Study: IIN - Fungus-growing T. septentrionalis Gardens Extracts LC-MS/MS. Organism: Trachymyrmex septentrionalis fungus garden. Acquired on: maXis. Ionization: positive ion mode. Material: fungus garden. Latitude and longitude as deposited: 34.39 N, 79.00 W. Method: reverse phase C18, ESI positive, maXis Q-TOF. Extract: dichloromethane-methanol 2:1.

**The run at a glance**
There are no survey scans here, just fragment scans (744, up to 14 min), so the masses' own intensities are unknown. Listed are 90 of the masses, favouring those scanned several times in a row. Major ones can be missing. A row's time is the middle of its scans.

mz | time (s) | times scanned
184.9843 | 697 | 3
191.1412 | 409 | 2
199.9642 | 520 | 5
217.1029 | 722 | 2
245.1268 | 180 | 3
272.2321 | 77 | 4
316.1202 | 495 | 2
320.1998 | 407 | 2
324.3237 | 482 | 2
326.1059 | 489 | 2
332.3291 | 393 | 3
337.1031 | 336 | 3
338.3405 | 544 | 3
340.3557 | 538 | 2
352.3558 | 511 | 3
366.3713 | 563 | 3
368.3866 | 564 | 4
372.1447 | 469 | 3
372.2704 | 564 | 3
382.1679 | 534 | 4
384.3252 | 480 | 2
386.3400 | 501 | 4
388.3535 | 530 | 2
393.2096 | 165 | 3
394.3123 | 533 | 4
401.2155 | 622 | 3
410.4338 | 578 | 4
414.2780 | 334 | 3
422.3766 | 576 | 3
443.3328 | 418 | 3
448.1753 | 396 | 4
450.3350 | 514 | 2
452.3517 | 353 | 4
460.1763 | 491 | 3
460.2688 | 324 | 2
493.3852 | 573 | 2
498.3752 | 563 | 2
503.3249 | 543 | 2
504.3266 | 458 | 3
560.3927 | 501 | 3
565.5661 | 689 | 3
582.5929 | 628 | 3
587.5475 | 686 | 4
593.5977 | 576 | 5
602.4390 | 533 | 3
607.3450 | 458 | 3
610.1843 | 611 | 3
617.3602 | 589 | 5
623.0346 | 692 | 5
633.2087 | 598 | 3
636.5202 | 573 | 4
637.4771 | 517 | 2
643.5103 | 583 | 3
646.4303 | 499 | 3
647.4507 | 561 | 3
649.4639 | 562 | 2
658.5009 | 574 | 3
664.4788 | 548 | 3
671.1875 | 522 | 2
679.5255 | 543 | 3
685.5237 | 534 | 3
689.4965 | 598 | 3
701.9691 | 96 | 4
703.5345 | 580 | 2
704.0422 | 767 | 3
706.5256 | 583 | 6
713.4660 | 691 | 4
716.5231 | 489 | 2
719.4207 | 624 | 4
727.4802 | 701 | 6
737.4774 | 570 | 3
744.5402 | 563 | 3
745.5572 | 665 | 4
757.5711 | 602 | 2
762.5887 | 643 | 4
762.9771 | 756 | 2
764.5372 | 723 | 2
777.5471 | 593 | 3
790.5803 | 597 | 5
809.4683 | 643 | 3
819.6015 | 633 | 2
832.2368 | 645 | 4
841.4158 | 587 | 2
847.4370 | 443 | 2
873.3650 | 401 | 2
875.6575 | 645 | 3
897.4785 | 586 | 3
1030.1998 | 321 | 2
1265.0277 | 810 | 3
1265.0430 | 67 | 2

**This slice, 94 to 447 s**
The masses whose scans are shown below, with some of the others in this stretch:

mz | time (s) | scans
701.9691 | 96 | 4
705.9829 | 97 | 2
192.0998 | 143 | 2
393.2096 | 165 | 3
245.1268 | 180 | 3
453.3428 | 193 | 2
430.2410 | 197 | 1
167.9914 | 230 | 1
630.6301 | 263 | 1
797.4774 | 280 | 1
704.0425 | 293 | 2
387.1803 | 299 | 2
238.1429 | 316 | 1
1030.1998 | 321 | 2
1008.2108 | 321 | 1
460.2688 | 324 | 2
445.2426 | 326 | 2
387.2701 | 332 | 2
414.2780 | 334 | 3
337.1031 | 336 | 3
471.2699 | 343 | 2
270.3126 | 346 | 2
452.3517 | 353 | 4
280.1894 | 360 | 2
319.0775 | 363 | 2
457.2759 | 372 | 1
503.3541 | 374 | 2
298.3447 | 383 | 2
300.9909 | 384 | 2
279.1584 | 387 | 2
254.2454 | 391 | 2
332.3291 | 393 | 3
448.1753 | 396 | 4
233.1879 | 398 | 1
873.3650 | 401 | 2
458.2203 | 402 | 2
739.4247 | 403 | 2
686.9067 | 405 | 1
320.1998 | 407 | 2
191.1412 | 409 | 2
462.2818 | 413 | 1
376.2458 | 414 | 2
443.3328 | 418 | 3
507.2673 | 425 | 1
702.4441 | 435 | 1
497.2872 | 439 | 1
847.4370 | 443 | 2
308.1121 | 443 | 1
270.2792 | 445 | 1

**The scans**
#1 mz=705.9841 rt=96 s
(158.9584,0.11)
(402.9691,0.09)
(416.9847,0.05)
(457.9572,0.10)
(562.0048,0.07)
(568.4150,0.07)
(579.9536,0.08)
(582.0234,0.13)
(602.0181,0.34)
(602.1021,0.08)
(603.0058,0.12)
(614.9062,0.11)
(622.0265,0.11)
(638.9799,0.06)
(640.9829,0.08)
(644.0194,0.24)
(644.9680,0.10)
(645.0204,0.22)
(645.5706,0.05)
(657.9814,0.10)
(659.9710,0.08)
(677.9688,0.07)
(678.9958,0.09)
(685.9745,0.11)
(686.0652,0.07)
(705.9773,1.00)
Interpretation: Precursor loses HF to 685.9745, CH4S to 657.9814.

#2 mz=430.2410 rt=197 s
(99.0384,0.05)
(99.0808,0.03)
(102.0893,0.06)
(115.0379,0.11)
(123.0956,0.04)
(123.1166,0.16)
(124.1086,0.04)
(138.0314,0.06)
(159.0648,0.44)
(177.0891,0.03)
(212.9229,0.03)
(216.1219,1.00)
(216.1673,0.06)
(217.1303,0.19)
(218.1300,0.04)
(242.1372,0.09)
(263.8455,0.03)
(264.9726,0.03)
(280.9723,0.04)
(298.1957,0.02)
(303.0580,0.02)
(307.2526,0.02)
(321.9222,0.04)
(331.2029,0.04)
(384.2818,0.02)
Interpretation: Likely COC(=O)CCC(=O)OCCN1C(C)(C)CC(OC(=O)CCC(=O)OC)CC1(C)C (C21H35NO8, [M+H]+).
Chance of each structure for C21H35NO8 [M+H]+:
COC(=O)CCC(=O)OCCN1C(C)(C)CC(OC(=O)CCC(=O)OC)CC1(C)C 76%
something else 24%
Peaks:
115.0379 = C5H7O3+ (*C(=O)CCC(=O)OC)
123.1166 = C9H15+
159.0648 = C7H11O4+ (*CCOC(=O)CCC(=O)OC)
216.1219 = C10H18NO4+
242.1372 = C12H20NO4+

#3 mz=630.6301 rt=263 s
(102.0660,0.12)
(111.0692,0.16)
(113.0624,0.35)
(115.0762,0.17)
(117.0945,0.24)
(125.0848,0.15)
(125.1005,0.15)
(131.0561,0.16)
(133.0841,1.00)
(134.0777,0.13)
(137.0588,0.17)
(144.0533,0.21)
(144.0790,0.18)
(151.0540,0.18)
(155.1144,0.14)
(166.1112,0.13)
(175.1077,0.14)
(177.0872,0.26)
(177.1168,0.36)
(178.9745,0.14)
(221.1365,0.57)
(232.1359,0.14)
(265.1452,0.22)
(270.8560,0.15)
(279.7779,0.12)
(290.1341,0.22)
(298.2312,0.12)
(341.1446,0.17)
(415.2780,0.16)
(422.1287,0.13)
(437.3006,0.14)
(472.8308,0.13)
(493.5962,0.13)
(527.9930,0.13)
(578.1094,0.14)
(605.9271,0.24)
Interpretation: By mass alone: 115.0762 C6H11O2+.

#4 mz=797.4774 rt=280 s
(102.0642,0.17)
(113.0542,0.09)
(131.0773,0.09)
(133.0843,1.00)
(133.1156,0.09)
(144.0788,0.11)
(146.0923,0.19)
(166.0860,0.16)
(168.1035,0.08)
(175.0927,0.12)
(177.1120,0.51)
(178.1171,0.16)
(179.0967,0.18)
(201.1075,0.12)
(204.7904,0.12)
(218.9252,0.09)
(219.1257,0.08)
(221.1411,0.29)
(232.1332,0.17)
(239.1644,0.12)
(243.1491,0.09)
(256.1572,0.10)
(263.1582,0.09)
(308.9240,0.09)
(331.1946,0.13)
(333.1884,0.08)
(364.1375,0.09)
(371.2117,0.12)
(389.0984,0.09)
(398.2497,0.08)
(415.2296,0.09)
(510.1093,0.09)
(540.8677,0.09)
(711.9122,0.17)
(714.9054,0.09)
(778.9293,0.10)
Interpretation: No confident match or formula.

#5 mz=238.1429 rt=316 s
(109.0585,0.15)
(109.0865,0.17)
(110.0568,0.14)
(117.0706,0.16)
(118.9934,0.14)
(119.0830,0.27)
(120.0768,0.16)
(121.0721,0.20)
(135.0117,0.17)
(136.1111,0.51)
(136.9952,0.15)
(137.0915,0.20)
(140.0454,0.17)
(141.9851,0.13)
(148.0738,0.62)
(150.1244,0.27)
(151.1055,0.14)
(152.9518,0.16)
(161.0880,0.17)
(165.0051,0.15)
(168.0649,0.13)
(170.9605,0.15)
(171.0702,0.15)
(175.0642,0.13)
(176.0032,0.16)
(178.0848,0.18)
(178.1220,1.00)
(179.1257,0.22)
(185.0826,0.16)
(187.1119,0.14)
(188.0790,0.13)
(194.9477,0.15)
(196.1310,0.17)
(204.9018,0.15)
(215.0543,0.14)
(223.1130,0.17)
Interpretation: Ion formula probably C13H20NO3+. Much of the strong signal is not assigned to this ion.

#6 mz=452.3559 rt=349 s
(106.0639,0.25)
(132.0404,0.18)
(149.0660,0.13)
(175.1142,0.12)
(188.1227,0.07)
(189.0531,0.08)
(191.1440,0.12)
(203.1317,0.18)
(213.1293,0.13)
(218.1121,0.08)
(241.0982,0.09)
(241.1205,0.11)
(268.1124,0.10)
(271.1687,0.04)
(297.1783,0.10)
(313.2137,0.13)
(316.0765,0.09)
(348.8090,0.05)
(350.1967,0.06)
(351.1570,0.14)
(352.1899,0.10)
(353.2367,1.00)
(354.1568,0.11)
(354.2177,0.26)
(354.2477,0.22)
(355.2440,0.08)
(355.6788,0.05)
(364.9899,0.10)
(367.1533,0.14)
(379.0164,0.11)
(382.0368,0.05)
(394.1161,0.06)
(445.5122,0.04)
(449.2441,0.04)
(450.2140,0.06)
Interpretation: Ion formula probably C30H46NO2+. This scan alone may not settle the call.
Peaks:
106.0639 = C7H8N+
191.1440 = C13H19O+
241.1205 = C16H17O2+
313.2137 = C21H29O2+

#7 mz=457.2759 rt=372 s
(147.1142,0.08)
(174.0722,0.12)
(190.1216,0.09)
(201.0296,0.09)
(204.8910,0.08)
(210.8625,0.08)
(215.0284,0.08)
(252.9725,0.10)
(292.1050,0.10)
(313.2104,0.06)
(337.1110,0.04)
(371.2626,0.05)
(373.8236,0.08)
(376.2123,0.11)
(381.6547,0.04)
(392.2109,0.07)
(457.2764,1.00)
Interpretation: Ion formula probably C24H41O8+. This scan alone may not settle the call.

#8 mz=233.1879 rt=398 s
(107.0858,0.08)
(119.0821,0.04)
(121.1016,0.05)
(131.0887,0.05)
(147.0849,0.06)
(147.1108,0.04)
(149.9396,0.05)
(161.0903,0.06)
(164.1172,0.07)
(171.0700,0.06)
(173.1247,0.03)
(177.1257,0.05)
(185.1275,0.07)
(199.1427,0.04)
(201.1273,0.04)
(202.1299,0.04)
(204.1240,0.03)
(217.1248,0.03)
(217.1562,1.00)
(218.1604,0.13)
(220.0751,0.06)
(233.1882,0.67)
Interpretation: Composition C16H25O+; not identified further. This scan alone may not settle the call. Much of the strong signal is not assigned to this ion.

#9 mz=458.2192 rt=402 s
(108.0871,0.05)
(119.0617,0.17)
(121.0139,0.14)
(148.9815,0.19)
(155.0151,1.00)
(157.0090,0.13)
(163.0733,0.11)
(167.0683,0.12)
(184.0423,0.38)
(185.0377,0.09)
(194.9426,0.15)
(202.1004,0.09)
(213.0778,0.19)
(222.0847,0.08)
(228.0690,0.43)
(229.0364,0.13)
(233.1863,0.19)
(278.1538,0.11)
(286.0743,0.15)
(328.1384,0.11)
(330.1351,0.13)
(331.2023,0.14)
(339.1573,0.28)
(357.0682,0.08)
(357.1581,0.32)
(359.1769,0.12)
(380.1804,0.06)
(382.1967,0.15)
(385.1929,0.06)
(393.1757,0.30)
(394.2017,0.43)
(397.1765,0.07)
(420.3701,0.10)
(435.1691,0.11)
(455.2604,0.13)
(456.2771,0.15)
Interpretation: Precursor loses CH2O2 + H2O to 394.2017, C6H12O6 to 278.1538.

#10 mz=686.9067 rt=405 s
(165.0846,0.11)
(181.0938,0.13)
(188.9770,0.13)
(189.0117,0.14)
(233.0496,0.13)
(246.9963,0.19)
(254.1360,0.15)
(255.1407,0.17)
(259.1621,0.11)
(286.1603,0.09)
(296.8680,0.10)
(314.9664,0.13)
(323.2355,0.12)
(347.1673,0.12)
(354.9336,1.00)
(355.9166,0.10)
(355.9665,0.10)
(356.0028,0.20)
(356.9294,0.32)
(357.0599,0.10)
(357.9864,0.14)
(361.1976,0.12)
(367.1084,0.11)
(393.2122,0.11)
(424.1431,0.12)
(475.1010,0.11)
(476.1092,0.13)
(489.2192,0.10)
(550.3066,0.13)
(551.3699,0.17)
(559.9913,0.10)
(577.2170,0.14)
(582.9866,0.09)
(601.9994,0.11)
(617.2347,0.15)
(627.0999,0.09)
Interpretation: Reads as inorganic or metal-containing ion. This scan alone may not settle the call.

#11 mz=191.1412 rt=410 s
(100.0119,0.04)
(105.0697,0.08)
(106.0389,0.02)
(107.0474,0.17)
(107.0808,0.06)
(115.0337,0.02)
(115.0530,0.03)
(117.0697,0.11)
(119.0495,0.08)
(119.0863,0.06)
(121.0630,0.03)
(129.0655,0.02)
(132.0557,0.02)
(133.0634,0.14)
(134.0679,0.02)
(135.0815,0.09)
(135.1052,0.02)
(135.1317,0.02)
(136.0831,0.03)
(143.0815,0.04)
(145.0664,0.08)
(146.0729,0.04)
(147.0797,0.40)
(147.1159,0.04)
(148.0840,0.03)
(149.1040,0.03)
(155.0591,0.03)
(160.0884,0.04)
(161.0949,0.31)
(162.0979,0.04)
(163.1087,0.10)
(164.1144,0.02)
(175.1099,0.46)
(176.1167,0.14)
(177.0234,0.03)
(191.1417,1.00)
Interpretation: Ion formula probably C13H19O+. This scan alone may not settle the call.
Peaks:
105.0697 = C8H9+
117.0697 = C9H9+
119.0495 = C8H7O+
119.0863 = C9H11+
133.0634 = C9H9O+
135.0815 = C9H11O+
147.0797 = C10H11O+
147.1159 = C11H15+
161.0949 = C11H13O+
191.1417 = C13H19O+ precursor

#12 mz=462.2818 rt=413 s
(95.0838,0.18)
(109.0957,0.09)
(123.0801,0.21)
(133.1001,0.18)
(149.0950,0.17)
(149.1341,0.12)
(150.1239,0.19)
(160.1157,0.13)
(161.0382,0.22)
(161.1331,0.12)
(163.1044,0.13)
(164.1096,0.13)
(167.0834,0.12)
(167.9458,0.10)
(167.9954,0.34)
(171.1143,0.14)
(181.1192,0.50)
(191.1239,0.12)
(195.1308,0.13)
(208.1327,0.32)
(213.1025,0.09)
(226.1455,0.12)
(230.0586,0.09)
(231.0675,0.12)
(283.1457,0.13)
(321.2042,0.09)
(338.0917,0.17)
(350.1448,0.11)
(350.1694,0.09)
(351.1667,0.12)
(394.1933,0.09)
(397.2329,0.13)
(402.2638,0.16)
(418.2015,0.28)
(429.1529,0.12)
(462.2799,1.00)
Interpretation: Ion formula probably C24H41NNaO6+.
Peaks:
123.0801 = C8H11O+
133.1001 = C10H13+
149.0950 = C10H13O+
150.1239 = C8H17NNa+
161.1331 = C12H17+
181.1192 = C9H18NaO2+
208.1327 = C12H18NO2+
226.1455 = C12H20NO3+
462.2799 = C24H41NNaO6+ precursor

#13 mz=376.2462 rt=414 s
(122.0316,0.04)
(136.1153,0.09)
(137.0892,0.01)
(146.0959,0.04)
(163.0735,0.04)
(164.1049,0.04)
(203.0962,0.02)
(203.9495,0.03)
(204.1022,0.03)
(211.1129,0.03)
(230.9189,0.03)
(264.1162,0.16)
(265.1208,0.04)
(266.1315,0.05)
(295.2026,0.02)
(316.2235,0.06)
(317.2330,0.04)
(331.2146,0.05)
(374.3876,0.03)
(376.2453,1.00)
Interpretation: Ion formula probably C20H35NNaO4+. This scan alone may not settle the call.

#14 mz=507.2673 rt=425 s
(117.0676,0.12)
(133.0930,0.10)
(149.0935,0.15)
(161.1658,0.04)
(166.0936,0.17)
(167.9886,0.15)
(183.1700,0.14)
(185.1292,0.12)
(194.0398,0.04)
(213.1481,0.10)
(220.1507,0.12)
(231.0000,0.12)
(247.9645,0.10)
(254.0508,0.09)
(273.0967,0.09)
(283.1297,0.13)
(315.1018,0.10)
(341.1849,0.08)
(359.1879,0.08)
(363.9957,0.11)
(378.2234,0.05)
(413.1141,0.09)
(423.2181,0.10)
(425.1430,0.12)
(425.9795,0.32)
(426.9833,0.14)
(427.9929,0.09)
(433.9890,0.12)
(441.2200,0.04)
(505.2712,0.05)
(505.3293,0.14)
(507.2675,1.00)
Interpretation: Ion formula probably C29H40NaO6+. This ion alone may not settle the call.

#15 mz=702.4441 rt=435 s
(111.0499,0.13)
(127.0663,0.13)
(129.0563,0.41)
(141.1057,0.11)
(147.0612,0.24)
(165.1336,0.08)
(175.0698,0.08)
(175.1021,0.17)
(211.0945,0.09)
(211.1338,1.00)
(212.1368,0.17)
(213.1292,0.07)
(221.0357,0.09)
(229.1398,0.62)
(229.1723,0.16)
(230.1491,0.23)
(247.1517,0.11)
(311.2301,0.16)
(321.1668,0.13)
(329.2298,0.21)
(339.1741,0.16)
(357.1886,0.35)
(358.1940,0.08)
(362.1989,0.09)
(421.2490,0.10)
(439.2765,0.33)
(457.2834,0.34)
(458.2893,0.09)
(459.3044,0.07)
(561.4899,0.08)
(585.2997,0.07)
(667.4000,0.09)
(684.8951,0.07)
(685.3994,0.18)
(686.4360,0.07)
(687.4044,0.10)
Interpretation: Ion formula probably C36H64NO12+. This scan alone may not settle the call.
Peaks:
211.0945 = C11H15O4+
211.1338 = C12H19O3+
247.1517 = C12H23O5+
321.1668 = C18H25O5+
329.2298 = C18H33O5+
339.1741 = C25H23O+
357.1886 = C18H29O7+
362.1989 = C20H28NO5+
667.4000 = C36H59O11+

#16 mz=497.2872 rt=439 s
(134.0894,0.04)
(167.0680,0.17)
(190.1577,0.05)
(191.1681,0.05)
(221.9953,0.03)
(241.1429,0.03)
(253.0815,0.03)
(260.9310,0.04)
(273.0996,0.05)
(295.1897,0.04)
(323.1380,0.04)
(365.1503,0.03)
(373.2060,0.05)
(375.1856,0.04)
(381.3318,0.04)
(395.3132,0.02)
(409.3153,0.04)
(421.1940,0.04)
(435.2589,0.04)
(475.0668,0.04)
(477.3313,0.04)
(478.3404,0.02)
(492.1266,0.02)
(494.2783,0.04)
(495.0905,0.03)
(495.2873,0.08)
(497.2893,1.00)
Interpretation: Ion formula probably C28H42NaO6+. This ion alone may not settle the call.

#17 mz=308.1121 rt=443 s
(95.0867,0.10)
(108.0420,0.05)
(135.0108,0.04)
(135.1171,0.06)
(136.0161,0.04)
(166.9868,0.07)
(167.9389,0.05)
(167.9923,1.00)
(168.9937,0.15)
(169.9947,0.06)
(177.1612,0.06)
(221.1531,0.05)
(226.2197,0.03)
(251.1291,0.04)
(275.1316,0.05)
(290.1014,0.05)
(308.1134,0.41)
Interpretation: Reads as metal adduct ion.

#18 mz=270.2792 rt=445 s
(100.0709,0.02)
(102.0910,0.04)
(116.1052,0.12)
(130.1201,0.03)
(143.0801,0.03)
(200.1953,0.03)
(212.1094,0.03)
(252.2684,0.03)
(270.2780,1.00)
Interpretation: Likely formula C17H35NO ([M+H]+, ion C17H36NO+).

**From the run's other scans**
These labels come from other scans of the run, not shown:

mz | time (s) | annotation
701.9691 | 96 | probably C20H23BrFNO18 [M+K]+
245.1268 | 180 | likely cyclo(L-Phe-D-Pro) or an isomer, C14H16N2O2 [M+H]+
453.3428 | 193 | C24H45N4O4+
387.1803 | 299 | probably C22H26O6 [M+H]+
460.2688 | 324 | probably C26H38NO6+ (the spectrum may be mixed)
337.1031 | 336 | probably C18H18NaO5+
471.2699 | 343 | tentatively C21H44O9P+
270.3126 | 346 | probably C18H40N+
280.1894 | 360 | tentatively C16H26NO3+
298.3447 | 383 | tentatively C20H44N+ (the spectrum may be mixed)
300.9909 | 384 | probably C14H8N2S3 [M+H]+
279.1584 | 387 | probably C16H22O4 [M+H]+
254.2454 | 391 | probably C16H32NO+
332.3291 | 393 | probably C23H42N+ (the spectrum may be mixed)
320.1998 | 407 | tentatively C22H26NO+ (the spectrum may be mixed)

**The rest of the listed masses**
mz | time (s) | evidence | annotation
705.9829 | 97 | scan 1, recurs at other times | unknown (perhaps background, or a peak's tail)
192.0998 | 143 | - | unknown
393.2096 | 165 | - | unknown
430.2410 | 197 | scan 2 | likely COC(=O)CCC(=O)OCCN1C(C)(C)CC(OC(=O)CCC(=O)OC)CC1(C)C, C21H35NO8 [M+H]+, usually a lab contaminant
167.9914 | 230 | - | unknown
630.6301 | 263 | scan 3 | unknown
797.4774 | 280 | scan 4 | unknown
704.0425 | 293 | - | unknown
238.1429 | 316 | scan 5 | tentatively C13H20NO3+ (the spectrum may be mixed)
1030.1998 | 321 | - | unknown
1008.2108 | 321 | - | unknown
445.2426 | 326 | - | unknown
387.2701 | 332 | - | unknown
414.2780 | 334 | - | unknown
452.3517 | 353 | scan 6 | tentatively C30H46NO2+
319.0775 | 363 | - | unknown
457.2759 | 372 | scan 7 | tentatively C24H41O8+
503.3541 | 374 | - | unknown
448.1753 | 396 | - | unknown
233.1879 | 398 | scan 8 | probably C16H25O+ (the spectrum may be mixed)
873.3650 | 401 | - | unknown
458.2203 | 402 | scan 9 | unknown
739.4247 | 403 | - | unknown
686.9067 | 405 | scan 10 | probably an inorganic or metal-containing ion
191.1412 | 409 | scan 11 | tentatively C13H19O+
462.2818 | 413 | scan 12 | tentatively C24H41NNaO6+
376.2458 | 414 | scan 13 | tentatively C20H35NNaO4+
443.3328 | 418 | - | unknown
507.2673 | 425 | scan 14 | tentatively C29H40NaO6+
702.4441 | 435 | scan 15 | tentatively C36H64NO12+
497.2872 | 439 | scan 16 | tentatively C28H42NaO6+
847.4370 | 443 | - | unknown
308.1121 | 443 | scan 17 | probably a metal adduct ion
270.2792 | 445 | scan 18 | probably C17H35NO [M+H]+